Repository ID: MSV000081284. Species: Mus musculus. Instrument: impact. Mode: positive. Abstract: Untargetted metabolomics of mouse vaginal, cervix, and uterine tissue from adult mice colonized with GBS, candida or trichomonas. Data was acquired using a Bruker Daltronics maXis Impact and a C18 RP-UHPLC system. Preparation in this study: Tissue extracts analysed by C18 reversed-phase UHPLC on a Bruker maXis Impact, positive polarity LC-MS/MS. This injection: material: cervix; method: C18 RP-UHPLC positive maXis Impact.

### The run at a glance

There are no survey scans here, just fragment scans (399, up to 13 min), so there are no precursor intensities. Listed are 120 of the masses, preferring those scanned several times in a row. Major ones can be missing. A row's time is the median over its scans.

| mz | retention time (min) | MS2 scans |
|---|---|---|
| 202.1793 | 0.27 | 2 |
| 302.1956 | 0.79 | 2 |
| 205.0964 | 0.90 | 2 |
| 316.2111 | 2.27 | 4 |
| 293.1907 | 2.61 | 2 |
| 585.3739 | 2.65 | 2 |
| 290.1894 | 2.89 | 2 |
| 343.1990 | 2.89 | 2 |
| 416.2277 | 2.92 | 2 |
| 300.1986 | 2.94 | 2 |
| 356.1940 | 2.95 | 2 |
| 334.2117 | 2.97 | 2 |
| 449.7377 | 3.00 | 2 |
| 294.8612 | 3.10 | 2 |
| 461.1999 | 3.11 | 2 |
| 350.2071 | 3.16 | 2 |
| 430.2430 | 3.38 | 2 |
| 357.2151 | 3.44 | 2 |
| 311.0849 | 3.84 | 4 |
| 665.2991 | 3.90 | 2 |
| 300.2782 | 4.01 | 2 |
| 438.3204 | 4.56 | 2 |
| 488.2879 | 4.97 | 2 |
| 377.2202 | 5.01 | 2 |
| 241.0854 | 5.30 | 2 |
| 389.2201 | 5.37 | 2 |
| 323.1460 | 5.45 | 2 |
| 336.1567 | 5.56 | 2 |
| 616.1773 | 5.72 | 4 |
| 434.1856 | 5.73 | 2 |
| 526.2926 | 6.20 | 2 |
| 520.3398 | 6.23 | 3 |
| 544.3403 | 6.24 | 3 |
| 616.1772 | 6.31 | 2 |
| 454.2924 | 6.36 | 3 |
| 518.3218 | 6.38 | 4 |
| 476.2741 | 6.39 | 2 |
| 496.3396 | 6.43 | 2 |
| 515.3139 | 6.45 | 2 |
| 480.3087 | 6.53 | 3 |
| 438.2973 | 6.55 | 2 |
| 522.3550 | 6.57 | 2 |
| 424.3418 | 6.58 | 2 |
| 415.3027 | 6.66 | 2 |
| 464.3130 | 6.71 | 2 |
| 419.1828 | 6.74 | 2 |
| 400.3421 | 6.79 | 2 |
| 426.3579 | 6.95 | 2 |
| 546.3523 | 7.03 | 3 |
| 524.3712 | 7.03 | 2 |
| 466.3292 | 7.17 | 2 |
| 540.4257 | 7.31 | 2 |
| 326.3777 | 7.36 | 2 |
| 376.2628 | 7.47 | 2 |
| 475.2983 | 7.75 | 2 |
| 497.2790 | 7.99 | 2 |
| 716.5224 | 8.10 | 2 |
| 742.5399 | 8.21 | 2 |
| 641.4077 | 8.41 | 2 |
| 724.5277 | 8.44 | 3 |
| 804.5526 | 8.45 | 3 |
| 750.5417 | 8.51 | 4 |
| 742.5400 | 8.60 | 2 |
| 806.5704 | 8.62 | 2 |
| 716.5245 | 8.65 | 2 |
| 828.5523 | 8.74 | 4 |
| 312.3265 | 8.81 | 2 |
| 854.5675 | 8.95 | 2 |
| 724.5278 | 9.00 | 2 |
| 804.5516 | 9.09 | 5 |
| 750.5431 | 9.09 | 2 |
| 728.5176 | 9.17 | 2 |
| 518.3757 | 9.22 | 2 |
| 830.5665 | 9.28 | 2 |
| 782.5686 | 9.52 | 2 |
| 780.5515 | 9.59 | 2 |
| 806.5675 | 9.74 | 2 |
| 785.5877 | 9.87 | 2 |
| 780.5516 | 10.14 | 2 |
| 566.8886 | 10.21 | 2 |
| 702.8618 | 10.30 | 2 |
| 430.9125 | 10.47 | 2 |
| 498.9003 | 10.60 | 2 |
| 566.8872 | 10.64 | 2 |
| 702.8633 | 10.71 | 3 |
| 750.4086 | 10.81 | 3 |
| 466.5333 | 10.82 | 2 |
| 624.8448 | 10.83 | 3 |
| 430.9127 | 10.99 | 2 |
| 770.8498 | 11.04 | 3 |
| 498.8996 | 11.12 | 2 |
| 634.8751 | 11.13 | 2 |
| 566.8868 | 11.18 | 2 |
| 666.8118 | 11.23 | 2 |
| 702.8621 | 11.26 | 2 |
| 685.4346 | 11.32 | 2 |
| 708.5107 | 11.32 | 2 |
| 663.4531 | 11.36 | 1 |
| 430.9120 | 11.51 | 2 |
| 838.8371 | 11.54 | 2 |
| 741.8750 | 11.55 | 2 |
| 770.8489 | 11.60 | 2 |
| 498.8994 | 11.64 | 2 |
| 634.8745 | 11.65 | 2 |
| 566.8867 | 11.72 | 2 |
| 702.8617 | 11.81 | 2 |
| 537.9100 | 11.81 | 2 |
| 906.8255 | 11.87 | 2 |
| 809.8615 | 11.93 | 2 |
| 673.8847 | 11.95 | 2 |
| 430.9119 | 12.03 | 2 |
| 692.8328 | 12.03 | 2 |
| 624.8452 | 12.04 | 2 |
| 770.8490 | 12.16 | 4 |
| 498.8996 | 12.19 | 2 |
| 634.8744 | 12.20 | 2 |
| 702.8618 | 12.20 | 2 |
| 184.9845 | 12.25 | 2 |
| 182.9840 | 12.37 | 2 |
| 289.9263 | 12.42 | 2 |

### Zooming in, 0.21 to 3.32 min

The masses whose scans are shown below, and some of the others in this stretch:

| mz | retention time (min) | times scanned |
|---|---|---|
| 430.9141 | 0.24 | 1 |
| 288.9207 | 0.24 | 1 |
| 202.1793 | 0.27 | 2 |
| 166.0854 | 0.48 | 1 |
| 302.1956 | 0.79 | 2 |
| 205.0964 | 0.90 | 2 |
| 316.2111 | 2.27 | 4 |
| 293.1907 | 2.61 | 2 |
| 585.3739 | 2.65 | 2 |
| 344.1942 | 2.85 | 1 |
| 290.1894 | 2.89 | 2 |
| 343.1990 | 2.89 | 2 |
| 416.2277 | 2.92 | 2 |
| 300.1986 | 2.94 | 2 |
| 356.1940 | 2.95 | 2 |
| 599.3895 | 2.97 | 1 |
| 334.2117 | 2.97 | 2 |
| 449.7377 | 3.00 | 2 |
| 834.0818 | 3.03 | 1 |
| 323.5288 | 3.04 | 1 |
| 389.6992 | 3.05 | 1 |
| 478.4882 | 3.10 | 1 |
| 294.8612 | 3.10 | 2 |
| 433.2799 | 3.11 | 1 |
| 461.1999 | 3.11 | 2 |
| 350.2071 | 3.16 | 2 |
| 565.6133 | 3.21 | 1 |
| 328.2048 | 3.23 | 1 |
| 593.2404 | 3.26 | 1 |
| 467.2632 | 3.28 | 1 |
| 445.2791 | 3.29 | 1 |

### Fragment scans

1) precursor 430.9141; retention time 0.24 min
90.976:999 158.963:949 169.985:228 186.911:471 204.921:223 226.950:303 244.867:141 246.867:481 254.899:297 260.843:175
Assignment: Reads as salt cluster ion. (p = 0.80)

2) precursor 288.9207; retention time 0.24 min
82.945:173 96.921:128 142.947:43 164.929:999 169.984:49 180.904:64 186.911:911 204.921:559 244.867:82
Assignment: Reads as inorganic or metal-containing ion. (p = 0.80)

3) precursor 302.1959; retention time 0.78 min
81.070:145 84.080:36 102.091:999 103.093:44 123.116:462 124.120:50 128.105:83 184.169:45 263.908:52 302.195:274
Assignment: Tentatively CC1(C)CC(OC(=O)CCC(=O)O)CC(C)(C)N1CCO (C15H27NO5, [M+H]+). (p = 0.66).
Peak formulas, by exact mass:
m/z 81.070 C6H9+
m/z 102.091 C5H12NO+
m/z 123.116 C9H15+
m/z 184.169 C11H22NO+
m/z 302.195 C15H28NO5+ precursor
Ranked candidates for C15H27NO5 [M+H]+:
CC1(C)CC(OC(=O)CCC(=O)O)CC(C)(C)N1CCO: 0.66
CC1(C)CC(O)CC(C)(C)N1CCOC(=O)CCC(=O)O: 0.05
CCON1C(C)(C)CC(OC(=O)CCC(=O)O)CC1(C)C: 0.04
CC(O)N1C(C)(C)CC(OC(=O)CCC(=O)O)CC1(C)C: 0.03
something else: 0.22

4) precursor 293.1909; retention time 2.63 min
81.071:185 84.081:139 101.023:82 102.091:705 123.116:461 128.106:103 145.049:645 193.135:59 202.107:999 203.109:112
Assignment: Small ions: 123.116 C9H15+, 102.091 C5H12NO+, 84.081 C5H10N+.

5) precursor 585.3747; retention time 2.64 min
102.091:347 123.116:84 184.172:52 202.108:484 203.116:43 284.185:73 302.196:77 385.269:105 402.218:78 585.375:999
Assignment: Ion C30H53N2O9+, likely [M+H]+ of C30H52N2O9; structure open. (p = 0.71).
Peak formulas, by exact mass:
m/z 102.091 C5H12NO+
m/z 123.116 C9H15+
m/z 284.185 C15H26NO4+
m/z 302.196 C15H28NO5+
m/z 385.269 C20H37N2O5+
m/z 585.375 C30H53N2O9+ precursor

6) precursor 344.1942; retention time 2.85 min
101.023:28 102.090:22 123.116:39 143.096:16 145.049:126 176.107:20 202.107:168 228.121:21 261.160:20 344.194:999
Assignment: Best ion formula, uncertain: C17H27N3NaO3+. Another ion of the same compound would help confirm this. (p = 0.76).
Peak formulas, by exact mass:
m/z 101.023 C4H5O3+
m/z 123.116 C9H15+
m/z 145.049 C7H8NNaO+•
m/z 176.107 C11H14NO+
m/z 202.107 C10H15N2NaO+•
m/z 261.160 C15H21N2O2+ (C2H6NNaO lost)
m/z 344.194 C17H27N3NaO3+ precursor

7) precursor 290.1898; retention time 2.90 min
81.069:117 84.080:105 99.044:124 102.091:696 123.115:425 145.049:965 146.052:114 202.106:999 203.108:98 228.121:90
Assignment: Small ions: 102.091 C5H12NO+, 84.080 C5H10N+, 81.069 C6H9+.

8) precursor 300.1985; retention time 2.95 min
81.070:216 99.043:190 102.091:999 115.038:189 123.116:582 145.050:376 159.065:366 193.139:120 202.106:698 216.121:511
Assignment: Probably not a sample metabolite as such: magnesium adduct ion, MgC12H31NO4Na+. (p = 0.56)

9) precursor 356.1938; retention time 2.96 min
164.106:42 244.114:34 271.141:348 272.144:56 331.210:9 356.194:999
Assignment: Ion C18H27N3NaO3+, likely [M+Na]+ of C18H27N3O3; structure open. Another ion of the same compound would help confirm this. (p = 0.85).
Peak formulas, by exact mass:
m/z 164.106 C10H14NO+
m/z 271.141 C14H20N2NaO2+ (C4H7NO lost)
m/z 356.194 C18H27N3NaO3+ precursor

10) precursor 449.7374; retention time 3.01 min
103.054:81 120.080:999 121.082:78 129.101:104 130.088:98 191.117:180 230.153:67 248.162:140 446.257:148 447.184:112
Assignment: Small ions: 120.080 C8H10N+, 103.054 C8H7+. Often a marker: 120.080 (phenylalanine immonium); isomers are possible.

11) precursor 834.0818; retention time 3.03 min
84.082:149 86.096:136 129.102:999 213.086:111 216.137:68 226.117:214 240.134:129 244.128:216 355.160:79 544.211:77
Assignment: Small ions: 86.096 C5H12N+.

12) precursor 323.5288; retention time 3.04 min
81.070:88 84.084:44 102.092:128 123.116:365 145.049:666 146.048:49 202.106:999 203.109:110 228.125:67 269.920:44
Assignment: Small ions: 123.116 C9H15+, 81.070 C6H9+.

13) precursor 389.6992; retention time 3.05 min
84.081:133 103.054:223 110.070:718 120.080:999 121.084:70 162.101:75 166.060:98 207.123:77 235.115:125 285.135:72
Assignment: Small ions: 120.080 C8H10N+, 110.070 C5H8N3+, 103.054 C8H7+, 84.081 C5H10N+. Often a marker: 120.080 (phenylalanine immonium), 110.070 (histidine immonium); isomers are possible.

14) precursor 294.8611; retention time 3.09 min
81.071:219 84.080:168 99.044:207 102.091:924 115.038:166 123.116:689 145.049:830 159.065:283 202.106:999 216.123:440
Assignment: Small ions: 84.080 C5H10N+. Often a marker: 84.080 (lysine or pipecolate immonium); isomers are possible.

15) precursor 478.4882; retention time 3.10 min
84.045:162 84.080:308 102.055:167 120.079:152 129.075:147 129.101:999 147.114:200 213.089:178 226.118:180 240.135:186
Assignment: Small ions: 102.055 C4H8NO2+, 84.080 C5H10N+, 84.045 C4H6NO+. Often a marker: 84.080 (lysine or pipecolate immonium), 84.045 (glutamate or glutamine fragment); isomers are possible.

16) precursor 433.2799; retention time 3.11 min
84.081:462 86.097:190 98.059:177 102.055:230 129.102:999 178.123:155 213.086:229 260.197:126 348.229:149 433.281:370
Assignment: Tentatively O=C1CCCN1CCC(CC(CCN1CCCC1=O)N1CCCC1=O)N1CCCC1=O (C23H36N4O4, [M+H]+). A better scan would help confirm this. (p = 0.62).
Peak formulas, by exact mass:
m/z 84.081 C5H10N+
m/z 86.097 C5H12N+
m/z 98.059 C5H8NO+
m/z 102.055 C4H8NO2+
m/z 129.102 C6H13N2O+
m/z 213.086 C9H13N2O4+
m/z 433.281 C23H37N4O4+ precursor
Ranked candidates for C23H36N4O4 [M+H]+:
O=C1CCCN1CCC(CC(CCN1CCCC1=O)N1CCCC1=O)N1CCCC1=O: 0.62
something else: 0.38

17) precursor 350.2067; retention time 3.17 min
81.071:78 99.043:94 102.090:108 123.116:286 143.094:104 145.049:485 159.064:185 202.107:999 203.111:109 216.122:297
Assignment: Ion C18H28N3O4+, likely [M+H]+ of C18H27N3O4; structure open. A better scan would help confirm this. (p = 0.73).
Peak formulas, by exact mass:
m/z 99.043 C5H7O2+
m/z 102.090 C5H12NO+
m/z 123.116 C9H15+
m/z 145.049 C6H9O4+
m/z 159.064 C7H11O4+
m/z 202.107 C9H16NO4+
m/z 216.122 C10H18NO4+
Ranked candidates for C18H27N3O4 [M+H]+:
Leu-Ala-Phe, CC(C)CC(N)C(=O)NC(C)C(=O)NC(Cc1ccccc1)C(=O)O: 0.06
Phe-Ala-Ile, CCC(C)C(NC(=O)C(C)NC(=O)C(N)Cc1ccccc1)C(=O)O: 0.06
Phe-Ile-Ala, CCC(C)C(NC(=O)C(N)Cc1ccccc1)C(=O)NC(C)C(=O)O: 0.04
Ala-Phe-Leu, CC(C)CC(NC(=O)C(Cc1ccccc1)NC(=O)C(C)N)C(=O)O: 0.04
Phe-Leu-Ala, CC(C)CC(NC(=O)C(N)Cc1ccccc1)C(=O)NC(C)C(=O)O: 0.04
something else: 0.76

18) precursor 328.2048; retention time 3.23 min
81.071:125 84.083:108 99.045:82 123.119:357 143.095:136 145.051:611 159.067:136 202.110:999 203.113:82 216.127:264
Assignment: Small ions: 99.045 C5H7O2+.

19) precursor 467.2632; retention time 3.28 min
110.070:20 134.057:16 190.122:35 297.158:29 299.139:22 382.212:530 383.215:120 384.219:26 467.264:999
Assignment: Best ion formula, uncertain: C24H36N4NaO4+. (p = 0.56).
Peak formulas, by exact mass:
m/z 190.122 C12H16NO+
m/z 299.139 C17H19N2O3+
m/z 382.212 C22H28N3O3+
m/z 467.264 C24H36N4NaO4+ precursor
Ranked candidates for C24H36N4O4 [M+Na]+:
CCCNC(=O)N(C)CC1Oc2ncc(C3=CCCC3)cc2C(=O)N(C(C)CO)CC1C: 0.07
CC(C)NC(=O)N1CCC(CC(=O)O)C(CCN2CC3CC(C2)c2cccc(=O)n2C3)C1: 0.04
something else: 0.89

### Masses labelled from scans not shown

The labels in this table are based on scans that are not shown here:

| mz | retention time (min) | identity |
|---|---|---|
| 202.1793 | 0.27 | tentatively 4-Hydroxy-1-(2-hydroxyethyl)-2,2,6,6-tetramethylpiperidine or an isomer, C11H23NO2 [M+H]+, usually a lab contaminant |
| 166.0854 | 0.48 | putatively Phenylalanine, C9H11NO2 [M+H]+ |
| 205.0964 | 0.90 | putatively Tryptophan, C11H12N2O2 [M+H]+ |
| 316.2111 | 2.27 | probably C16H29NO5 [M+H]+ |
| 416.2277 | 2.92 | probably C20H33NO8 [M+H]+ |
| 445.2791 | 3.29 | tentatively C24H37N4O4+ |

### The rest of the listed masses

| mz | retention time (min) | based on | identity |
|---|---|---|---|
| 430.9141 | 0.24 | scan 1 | probably a salt cluster ion |
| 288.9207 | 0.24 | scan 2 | probably an inorganic or metal-containing ion |
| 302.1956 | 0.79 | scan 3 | tentatively CC1(C)CC(OC(=O)CCC(=O)O)CC(C)(C)N1CCO, C15H27NO5 [M+H]+, usually a lab contaminant |
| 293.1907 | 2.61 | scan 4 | unknown |
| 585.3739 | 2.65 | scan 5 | probably C30H52N2O9 [M+H]+ |
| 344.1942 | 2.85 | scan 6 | tentatively C17H27N3NaO3+ |
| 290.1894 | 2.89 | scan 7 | unknown |
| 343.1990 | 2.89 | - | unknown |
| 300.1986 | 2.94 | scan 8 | probably a magnesium adduct ion |
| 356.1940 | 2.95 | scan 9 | probably C18H27N3O3 [M+Na]+ |
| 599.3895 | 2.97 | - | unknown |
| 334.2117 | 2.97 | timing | probably [M+H]+ of the molecule that gives 356.1940 (C18H27N3O3) |
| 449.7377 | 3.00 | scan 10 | unknown |
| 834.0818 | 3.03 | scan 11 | unknown |
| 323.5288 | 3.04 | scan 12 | unknown |
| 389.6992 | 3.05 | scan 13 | unknown |
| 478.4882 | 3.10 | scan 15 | unknown |
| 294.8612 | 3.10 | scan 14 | unknown |
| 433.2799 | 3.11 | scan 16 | tentatively O=C1CCCN1CCC(CC(CCN1CCCC1=O)N1CCCC1=O)N1CCCC1=O, C23H36N4O4 [M+H]+, usually a lab contaminant |
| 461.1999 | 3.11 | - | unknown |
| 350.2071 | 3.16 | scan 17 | probably C18H27N3O4 [M+H]+ |
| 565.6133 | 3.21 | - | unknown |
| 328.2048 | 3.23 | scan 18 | unknown |
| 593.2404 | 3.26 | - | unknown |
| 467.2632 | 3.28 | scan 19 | tentatively C24H36N4NaO4+ |

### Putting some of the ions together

- At 2.95 min, 2 masses probably come from one molecule, C18H27N3O3: 356.1940 [M+Na]+ and 334.2117 [M+H]+.